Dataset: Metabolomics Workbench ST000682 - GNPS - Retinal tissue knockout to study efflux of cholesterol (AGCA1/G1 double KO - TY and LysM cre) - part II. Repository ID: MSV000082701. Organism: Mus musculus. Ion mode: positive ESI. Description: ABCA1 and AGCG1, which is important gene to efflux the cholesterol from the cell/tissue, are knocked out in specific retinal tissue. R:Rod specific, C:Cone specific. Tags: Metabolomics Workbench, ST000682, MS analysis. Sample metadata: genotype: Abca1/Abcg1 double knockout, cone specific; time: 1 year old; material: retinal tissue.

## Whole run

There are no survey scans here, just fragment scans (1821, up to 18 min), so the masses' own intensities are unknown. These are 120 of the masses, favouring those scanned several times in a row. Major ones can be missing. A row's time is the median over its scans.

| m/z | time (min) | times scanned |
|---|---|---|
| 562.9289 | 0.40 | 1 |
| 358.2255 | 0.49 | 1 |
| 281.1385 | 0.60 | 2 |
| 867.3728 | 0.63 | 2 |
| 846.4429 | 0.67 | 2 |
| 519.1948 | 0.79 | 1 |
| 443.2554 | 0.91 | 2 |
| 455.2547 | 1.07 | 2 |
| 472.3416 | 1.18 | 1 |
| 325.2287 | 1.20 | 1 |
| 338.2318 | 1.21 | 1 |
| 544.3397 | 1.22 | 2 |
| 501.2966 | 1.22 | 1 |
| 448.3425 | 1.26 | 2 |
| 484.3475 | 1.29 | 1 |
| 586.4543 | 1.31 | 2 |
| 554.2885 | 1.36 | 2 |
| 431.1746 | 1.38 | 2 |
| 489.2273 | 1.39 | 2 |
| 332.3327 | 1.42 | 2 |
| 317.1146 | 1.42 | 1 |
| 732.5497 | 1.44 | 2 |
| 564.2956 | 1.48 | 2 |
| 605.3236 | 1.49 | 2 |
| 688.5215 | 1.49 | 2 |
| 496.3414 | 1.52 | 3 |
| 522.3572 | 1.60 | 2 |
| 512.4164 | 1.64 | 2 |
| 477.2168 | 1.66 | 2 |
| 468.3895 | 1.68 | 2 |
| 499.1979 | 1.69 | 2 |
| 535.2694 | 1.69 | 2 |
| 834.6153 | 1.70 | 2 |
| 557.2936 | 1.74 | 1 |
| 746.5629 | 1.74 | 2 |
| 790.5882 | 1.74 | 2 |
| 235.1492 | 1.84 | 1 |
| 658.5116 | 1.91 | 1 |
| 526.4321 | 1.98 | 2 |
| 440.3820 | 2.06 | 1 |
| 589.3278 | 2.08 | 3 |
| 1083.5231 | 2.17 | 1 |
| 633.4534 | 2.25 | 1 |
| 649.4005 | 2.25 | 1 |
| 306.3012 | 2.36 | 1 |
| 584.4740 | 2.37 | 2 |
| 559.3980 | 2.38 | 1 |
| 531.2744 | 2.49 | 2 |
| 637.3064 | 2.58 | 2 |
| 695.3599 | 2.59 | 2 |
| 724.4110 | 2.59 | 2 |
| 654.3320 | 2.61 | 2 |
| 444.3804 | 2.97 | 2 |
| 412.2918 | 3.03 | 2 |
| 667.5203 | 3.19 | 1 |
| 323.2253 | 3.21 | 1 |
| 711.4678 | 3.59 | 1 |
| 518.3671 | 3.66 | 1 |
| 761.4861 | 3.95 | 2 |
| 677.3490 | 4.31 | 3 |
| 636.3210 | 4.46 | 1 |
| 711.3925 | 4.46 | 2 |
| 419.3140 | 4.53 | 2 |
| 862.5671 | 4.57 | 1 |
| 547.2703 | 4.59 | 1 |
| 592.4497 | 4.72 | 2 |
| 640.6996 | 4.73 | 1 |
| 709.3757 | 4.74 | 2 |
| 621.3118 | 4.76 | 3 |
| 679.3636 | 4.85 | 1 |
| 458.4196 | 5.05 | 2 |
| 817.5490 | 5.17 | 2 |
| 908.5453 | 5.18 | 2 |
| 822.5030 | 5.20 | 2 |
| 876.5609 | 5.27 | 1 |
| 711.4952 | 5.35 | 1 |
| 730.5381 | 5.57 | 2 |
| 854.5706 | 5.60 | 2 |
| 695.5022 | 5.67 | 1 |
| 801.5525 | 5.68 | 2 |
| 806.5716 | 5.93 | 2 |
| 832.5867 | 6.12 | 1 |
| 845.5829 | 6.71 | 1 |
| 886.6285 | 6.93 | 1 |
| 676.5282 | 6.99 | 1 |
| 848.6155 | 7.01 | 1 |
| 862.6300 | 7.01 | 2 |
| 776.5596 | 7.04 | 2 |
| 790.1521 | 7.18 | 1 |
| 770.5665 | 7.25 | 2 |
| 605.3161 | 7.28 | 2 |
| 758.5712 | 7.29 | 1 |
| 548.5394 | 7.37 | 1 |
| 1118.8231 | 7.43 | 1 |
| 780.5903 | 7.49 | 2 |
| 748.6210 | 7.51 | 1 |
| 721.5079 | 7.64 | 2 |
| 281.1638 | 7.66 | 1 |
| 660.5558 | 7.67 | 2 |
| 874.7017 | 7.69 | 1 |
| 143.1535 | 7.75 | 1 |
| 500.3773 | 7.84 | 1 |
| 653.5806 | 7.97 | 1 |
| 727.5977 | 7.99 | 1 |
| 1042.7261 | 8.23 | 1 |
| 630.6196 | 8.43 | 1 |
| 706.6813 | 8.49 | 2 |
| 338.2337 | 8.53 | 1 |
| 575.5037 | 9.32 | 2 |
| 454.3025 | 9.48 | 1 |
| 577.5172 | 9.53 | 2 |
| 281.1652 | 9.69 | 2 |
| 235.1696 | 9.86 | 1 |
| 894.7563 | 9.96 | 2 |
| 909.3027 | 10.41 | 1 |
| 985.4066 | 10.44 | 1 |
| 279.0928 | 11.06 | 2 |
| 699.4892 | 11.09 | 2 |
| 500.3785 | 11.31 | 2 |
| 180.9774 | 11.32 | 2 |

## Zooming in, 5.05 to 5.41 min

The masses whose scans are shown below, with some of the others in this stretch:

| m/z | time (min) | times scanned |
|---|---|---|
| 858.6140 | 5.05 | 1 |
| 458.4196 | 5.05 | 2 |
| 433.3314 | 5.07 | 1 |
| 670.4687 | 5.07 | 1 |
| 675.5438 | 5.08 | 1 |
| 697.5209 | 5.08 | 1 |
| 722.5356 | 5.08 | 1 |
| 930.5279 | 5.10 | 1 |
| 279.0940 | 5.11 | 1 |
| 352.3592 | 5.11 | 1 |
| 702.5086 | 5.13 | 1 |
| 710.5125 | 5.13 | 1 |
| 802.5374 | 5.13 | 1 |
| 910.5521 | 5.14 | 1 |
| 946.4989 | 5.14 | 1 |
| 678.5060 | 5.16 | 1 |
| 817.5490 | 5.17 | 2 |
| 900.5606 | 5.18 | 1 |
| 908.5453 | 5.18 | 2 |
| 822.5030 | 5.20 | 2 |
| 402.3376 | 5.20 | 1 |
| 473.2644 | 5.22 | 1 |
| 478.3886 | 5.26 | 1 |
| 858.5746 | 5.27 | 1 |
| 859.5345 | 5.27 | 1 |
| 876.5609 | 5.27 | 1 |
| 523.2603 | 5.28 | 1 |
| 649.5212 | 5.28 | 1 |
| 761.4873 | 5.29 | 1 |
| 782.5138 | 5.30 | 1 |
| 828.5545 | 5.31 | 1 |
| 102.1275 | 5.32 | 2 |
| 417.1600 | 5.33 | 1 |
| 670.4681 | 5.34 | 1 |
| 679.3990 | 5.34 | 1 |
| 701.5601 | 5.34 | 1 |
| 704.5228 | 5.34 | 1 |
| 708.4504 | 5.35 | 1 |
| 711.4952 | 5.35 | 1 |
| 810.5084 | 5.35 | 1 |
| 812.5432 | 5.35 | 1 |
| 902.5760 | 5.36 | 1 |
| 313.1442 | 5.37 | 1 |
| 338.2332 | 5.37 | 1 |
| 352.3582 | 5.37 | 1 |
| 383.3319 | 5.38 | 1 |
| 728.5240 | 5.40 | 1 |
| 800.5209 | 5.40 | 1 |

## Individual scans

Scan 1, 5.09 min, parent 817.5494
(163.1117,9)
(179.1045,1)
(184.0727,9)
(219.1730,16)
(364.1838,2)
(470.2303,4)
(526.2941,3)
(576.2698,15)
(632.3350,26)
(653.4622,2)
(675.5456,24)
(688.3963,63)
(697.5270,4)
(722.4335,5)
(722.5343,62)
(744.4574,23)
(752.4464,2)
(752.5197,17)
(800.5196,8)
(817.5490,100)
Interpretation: Best ion formula, uncertain: C48H73N4O7+. This scan alone may not settle the call. (p = 0.70).
Peak formulas, by exact mass: 163.1117 = C11H15O+; 576.2698 = C32H38N3O7+; 632.3350 = C36H46N3O7+; 688.3963 = C40H54N3O7+; 722.5343 = C45H72NO6+ (C3HN3O lost); 744.4574 = C44H62N3O7+ (C4H11N lost); 752.5197 = C44H70N3O7+ (C4H3N lost); 800.5196 = C48H70N3O7+ (NH3 lost); 817.5490 = precursor

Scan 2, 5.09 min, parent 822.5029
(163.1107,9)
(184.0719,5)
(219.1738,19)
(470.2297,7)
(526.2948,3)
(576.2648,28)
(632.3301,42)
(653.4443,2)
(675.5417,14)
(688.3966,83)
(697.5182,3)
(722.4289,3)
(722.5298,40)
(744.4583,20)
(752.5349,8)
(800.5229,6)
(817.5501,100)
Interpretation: Best ion formula, uncertain: C48H69N3NaO7+. Another ion of the same compound would help confirm this. (p = 0.60).
Peak formulas, by exact mass: 184.0719 = C7H10N3O3+; 219.1738 = C15H23O+; 576.2648 = C30H39N3NaO7+

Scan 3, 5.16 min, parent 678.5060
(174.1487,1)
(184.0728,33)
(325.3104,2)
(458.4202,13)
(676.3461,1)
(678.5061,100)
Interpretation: Lipid: PC 28:0 (C36H72NO8P, [M+H]+).
Peak formulas, by exact mass: 184.0728 = C5H15NO4P+; 325.3104 = C21H41O2+; 458.4202 = C27H56NO4+; 678.5061 = precursor

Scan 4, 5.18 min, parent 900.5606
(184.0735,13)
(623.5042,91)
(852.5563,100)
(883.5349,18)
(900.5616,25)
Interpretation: Best ion formula, uncertain: C47H83NO13P+. (p = 0.55).
Peak formulas, by exact mass: 184.0735 = C5H15NO4P+; 883.5349 = C47H80O13P+ (NH3 lost); 900.5616 = precursor

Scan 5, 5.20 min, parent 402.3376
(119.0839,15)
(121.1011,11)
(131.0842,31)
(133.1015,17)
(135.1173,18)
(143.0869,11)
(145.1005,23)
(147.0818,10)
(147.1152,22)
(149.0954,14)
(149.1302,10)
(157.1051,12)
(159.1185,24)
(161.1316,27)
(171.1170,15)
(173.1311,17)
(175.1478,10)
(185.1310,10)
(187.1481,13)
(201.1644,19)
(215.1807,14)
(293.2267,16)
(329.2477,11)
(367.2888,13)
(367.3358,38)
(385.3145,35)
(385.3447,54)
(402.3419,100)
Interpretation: By mass alone: 171.1170 C13H15+, 161.1316 C12H17+, 145.1005 C11H13+, 135.1173 C10H15+, 133.1015 C10H13+, 121.1011 C9H13+. No confident formula. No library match.

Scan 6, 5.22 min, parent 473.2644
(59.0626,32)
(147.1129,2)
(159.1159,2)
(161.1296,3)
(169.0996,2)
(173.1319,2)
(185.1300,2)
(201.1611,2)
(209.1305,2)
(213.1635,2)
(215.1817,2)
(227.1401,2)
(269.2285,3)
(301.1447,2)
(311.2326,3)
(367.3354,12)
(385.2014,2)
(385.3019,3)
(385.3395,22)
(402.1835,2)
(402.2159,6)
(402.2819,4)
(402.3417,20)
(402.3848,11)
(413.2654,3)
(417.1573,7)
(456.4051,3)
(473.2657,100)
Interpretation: By mass alone: 173.1319 C13H17+, 147.1129 C6H15N2O2+. No confident formula. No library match.

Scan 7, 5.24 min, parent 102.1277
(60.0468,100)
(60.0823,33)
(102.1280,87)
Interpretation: Best ion formula, uncertain: C6H16N+. Much of the strong signal is not assigned to this ion.

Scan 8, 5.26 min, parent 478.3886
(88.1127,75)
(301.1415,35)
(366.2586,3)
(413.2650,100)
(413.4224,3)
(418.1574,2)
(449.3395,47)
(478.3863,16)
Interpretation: Best ion formula, uncertain: C29H52NO4+. This scan alone may not settle the call. Much of the strong signal is not assigned to this ion.

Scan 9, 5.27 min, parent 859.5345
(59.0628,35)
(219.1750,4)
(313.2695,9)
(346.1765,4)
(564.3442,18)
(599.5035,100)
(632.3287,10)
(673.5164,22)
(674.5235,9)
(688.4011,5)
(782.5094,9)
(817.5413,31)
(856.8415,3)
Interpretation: C45H80O13P+; most likely C45H79O13P as [M+H]+. No structure assigned. (p = 0.81).
Peak formulas, by exact mass: 219.1750 = C15H23O+; 599.5035 = C39H67O4+; 673.5164 = C38H74O7P+

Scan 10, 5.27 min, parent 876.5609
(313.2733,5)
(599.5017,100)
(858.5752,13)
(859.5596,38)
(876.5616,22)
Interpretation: Best ion formula, uncertain: C45H83NO13P+. (p = 0.81). Likely class: Glycerophospholipids.
Peak formulas, by exact mass: 313.2733 = C19H37O3+; 599.5017 = C39H67O4+; 859.5596 = C45H82NO12P+•; 876.5616 = precursor

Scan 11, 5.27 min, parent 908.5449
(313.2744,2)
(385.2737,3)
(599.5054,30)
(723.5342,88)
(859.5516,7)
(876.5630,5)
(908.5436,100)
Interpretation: [M+H]+ of PS 46:12, C52H78NO10P (rule-based lipid annotation).
Peak formulas, by exact mass: 599.5054 = C39H67O4+; 908.5436 = precursor

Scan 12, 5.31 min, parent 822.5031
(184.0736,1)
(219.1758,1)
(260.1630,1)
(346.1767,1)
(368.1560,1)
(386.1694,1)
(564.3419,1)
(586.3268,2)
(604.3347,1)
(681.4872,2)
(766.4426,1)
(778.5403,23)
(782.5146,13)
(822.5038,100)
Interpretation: Best ion formula, uncertain: C48H69N3NaO7+. Another ion of the same compound would help confirm this.

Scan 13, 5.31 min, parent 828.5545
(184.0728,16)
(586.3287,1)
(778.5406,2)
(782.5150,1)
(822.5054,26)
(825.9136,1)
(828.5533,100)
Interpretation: Fragments are those of a phosphatidylcholine. Mass fits PC 40:9, C48H78NO8P, as [M+H]+.
Peak formulas, by exact mass: 184.0728 = C5H15NO4P+; 778.5406 = C44H77NO8P+ (C4H2 lost); 828.5533 = precursor

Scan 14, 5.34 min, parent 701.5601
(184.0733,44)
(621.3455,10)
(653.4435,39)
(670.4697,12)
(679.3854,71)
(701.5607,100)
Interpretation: Level 3: SM 34:2;O2 | C39H77N2O6P | [M+H]+.
Peak formulas, by exact mass: 184.0733 = C5H15NO4P+; 701.5607 = precursor

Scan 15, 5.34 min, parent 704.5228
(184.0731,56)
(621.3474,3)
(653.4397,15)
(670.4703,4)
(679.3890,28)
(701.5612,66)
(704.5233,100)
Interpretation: Level 3: PC 30:1 | C38H74NO8P | [M+H]+.
Peak formulas, by exact mass: 184.0731 = C5H15NO4P+; 704.5233 = precursor

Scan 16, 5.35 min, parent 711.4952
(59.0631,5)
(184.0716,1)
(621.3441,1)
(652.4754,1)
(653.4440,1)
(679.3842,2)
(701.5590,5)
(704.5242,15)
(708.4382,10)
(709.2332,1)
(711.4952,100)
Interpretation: Best ion formula, uncertain: C42H67N2O7+. Another ion of the same compound would help confirm this.

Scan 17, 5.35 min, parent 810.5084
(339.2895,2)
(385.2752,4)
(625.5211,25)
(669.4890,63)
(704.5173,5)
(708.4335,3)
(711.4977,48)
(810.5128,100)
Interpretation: Lipid: PE 42:11 (C47H72NO8P, [M+H]+).
Peak formulas, by exact mass: 385.2752 = C25H37O3+; 625.5211 = C41H69O4+; 669.4890 = C45H65O4+; 704.5173 = C45H71NO3P+; 711.4977 = C47H67O5+; 810.5128 = precursor

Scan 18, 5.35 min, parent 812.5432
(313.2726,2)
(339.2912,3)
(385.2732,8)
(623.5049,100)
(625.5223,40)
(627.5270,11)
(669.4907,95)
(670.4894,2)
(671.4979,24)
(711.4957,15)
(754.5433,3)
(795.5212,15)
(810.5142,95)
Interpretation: Lipid: PG 38:6 (C44H75O10P, [M+NH4]+).
Peak formulas, by exact mass: 623.5049 = C41H67O4+; 625.5223 = C41H69O4+; 711.4957 = C40H72O8P+; 795.5212 = C44H76O10P+ (NH3 lost)

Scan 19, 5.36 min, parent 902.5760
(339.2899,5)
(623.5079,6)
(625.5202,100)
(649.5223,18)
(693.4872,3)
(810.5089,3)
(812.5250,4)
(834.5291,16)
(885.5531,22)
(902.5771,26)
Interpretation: Lipid: PI 38:5 (C47H81O13P, [M+NH4]+).
Peak formulas, by exact mass: 339.2899 = C21H39O3+; 623.5079 = C34H71O9+; 649.5223 = C36H73O9+; 834.5291 = C46H77NO10P+; 885.5531 = C47H82O13P+ (NH3 lost); 902.5771 = precursor

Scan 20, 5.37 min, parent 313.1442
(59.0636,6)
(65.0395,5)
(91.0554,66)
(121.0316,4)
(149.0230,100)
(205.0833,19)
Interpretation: [M+H]+ of C19H20O4; a weak lead is Benzyl butyl phthalate, CCCCOC(=O)c1ccccc1C(=O)OCc1ccccc1 or something close to it. This scan alone may not settle the call. (p = 0.62).
Chance of each structure for C19H20O4 [M+H]+: Benzyl butyl phthalate, CCCCOC(=O)c1ccccc1C(=O)OCc1ccccc1: 42%; something else: 58%
Peak formulas, by exact mass: 65.0395 = C5H5+; 149.0230 = C8H5O3+

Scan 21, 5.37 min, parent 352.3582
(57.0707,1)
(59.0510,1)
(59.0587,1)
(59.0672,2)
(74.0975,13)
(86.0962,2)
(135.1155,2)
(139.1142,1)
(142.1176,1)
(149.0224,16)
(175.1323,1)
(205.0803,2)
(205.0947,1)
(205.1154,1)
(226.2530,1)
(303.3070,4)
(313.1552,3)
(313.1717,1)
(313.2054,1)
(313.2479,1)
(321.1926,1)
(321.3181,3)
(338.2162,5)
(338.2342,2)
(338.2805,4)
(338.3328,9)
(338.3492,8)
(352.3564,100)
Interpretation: By mass alone: 86.0962 C5H12N+, 57.0707 C4H9+. No confident formula. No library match.

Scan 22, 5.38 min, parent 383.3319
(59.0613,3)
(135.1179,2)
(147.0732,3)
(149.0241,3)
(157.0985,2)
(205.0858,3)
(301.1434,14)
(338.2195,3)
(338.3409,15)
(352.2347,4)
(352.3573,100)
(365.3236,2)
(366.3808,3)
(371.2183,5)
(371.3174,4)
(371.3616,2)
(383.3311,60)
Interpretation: Best ion formula, uncertain: C27H43O+. Possibly formed in the source. Much of the strong signal is not assigned to this ion.

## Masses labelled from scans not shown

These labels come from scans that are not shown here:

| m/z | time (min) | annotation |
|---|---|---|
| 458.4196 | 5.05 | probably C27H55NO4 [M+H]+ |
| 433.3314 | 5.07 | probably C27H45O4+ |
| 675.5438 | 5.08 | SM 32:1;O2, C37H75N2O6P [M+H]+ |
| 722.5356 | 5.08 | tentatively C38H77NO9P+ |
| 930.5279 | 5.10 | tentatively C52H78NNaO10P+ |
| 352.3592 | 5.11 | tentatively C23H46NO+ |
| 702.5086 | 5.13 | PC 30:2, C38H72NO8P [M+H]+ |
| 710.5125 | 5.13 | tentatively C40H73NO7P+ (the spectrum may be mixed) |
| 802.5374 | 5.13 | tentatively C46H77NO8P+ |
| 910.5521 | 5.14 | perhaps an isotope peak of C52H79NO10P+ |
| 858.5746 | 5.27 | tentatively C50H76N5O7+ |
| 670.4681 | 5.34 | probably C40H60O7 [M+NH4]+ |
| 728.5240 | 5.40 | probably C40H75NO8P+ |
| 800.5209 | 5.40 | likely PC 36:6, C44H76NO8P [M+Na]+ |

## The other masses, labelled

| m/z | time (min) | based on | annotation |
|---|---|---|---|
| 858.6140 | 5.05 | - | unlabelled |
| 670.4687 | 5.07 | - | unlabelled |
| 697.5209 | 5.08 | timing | probably [M+Na]+ of the molecule that gives 675.5438 (SM 32:1;O2) |
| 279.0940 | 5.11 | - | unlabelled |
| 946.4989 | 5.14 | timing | probably [M+K]+ of the molecule that gives 908.5453 (PS 46:12) |
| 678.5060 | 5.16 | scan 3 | PC 28:0, C36H72NO8P [M+H]+ |
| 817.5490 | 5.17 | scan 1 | tentatively C48H73N4O7+ |
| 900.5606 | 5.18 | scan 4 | tentatively C47H83NO13P+ |
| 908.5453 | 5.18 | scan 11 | PS 46:12, C52H78NO10P [M+H]+ |
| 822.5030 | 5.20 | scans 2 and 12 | tentatively C48H69N3NaO7+ |
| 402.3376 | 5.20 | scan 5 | unlabelled |
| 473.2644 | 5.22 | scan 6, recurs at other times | unlabelled (perhaps background, or a peak's tail) |
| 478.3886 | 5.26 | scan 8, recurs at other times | tentatively C29H52NO4+ (the spectrum may be mixed) (perhaps background, or a peak's tail) |
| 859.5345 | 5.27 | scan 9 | probably C45H79O13P [M+H]+ |
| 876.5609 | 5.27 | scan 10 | tentatively C45H83NO13P+ |
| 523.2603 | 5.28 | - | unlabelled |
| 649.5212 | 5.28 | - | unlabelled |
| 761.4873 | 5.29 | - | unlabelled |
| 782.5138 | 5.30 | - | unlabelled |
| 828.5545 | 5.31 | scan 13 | PC 40:9, C48H78NO8P [M+H]+ |
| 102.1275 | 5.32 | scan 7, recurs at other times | tentatively C6H16N+ (the spectrum may be mixed) (perhaps background, or a peak's tail) |
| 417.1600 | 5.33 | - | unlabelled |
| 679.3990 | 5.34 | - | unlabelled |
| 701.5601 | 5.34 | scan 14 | SM 34:2;O2, C39H77N2O6P [M+H]+ |
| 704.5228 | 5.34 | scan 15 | PC 30:1, C38H74NO8P [M+H]+ |
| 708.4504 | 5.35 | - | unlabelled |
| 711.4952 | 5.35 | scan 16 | tentatively C42H67N2O7+ |
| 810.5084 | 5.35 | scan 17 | PE 42:11, C47H72NO8P [M+H]+ |
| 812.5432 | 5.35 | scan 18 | PG 38:6 or its isomer BMP, C44H75O10P [M+NH4]+ |
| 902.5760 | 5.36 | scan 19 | PI 38:5, C47H81O13P [M+NH4]+ |
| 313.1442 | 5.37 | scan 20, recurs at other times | tentatively Benzyl butyl phthalate or an isomer, C19H20O4 [M+H]+, usually a lab contaminant (perhaps background, or a peak's tail) |
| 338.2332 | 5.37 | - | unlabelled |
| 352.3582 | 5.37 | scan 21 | unlabelled |
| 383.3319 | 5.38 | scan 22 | tentatively C27H43O+ (the spectrum may be mixed) |

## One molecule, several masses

- At 5.08 min, 2 masses probably come from one molecule, SM 32:1;O2 (C37H75N2O6P): 675.5438 [M+H]+ and 697.5209 [M+Na]+.
- At 5.18 min, 2 masses probably come from one molecule, PS 46:12 (C52H78NO10P): 908.5453 [M+H]+ and 946.4989 [M+K]+.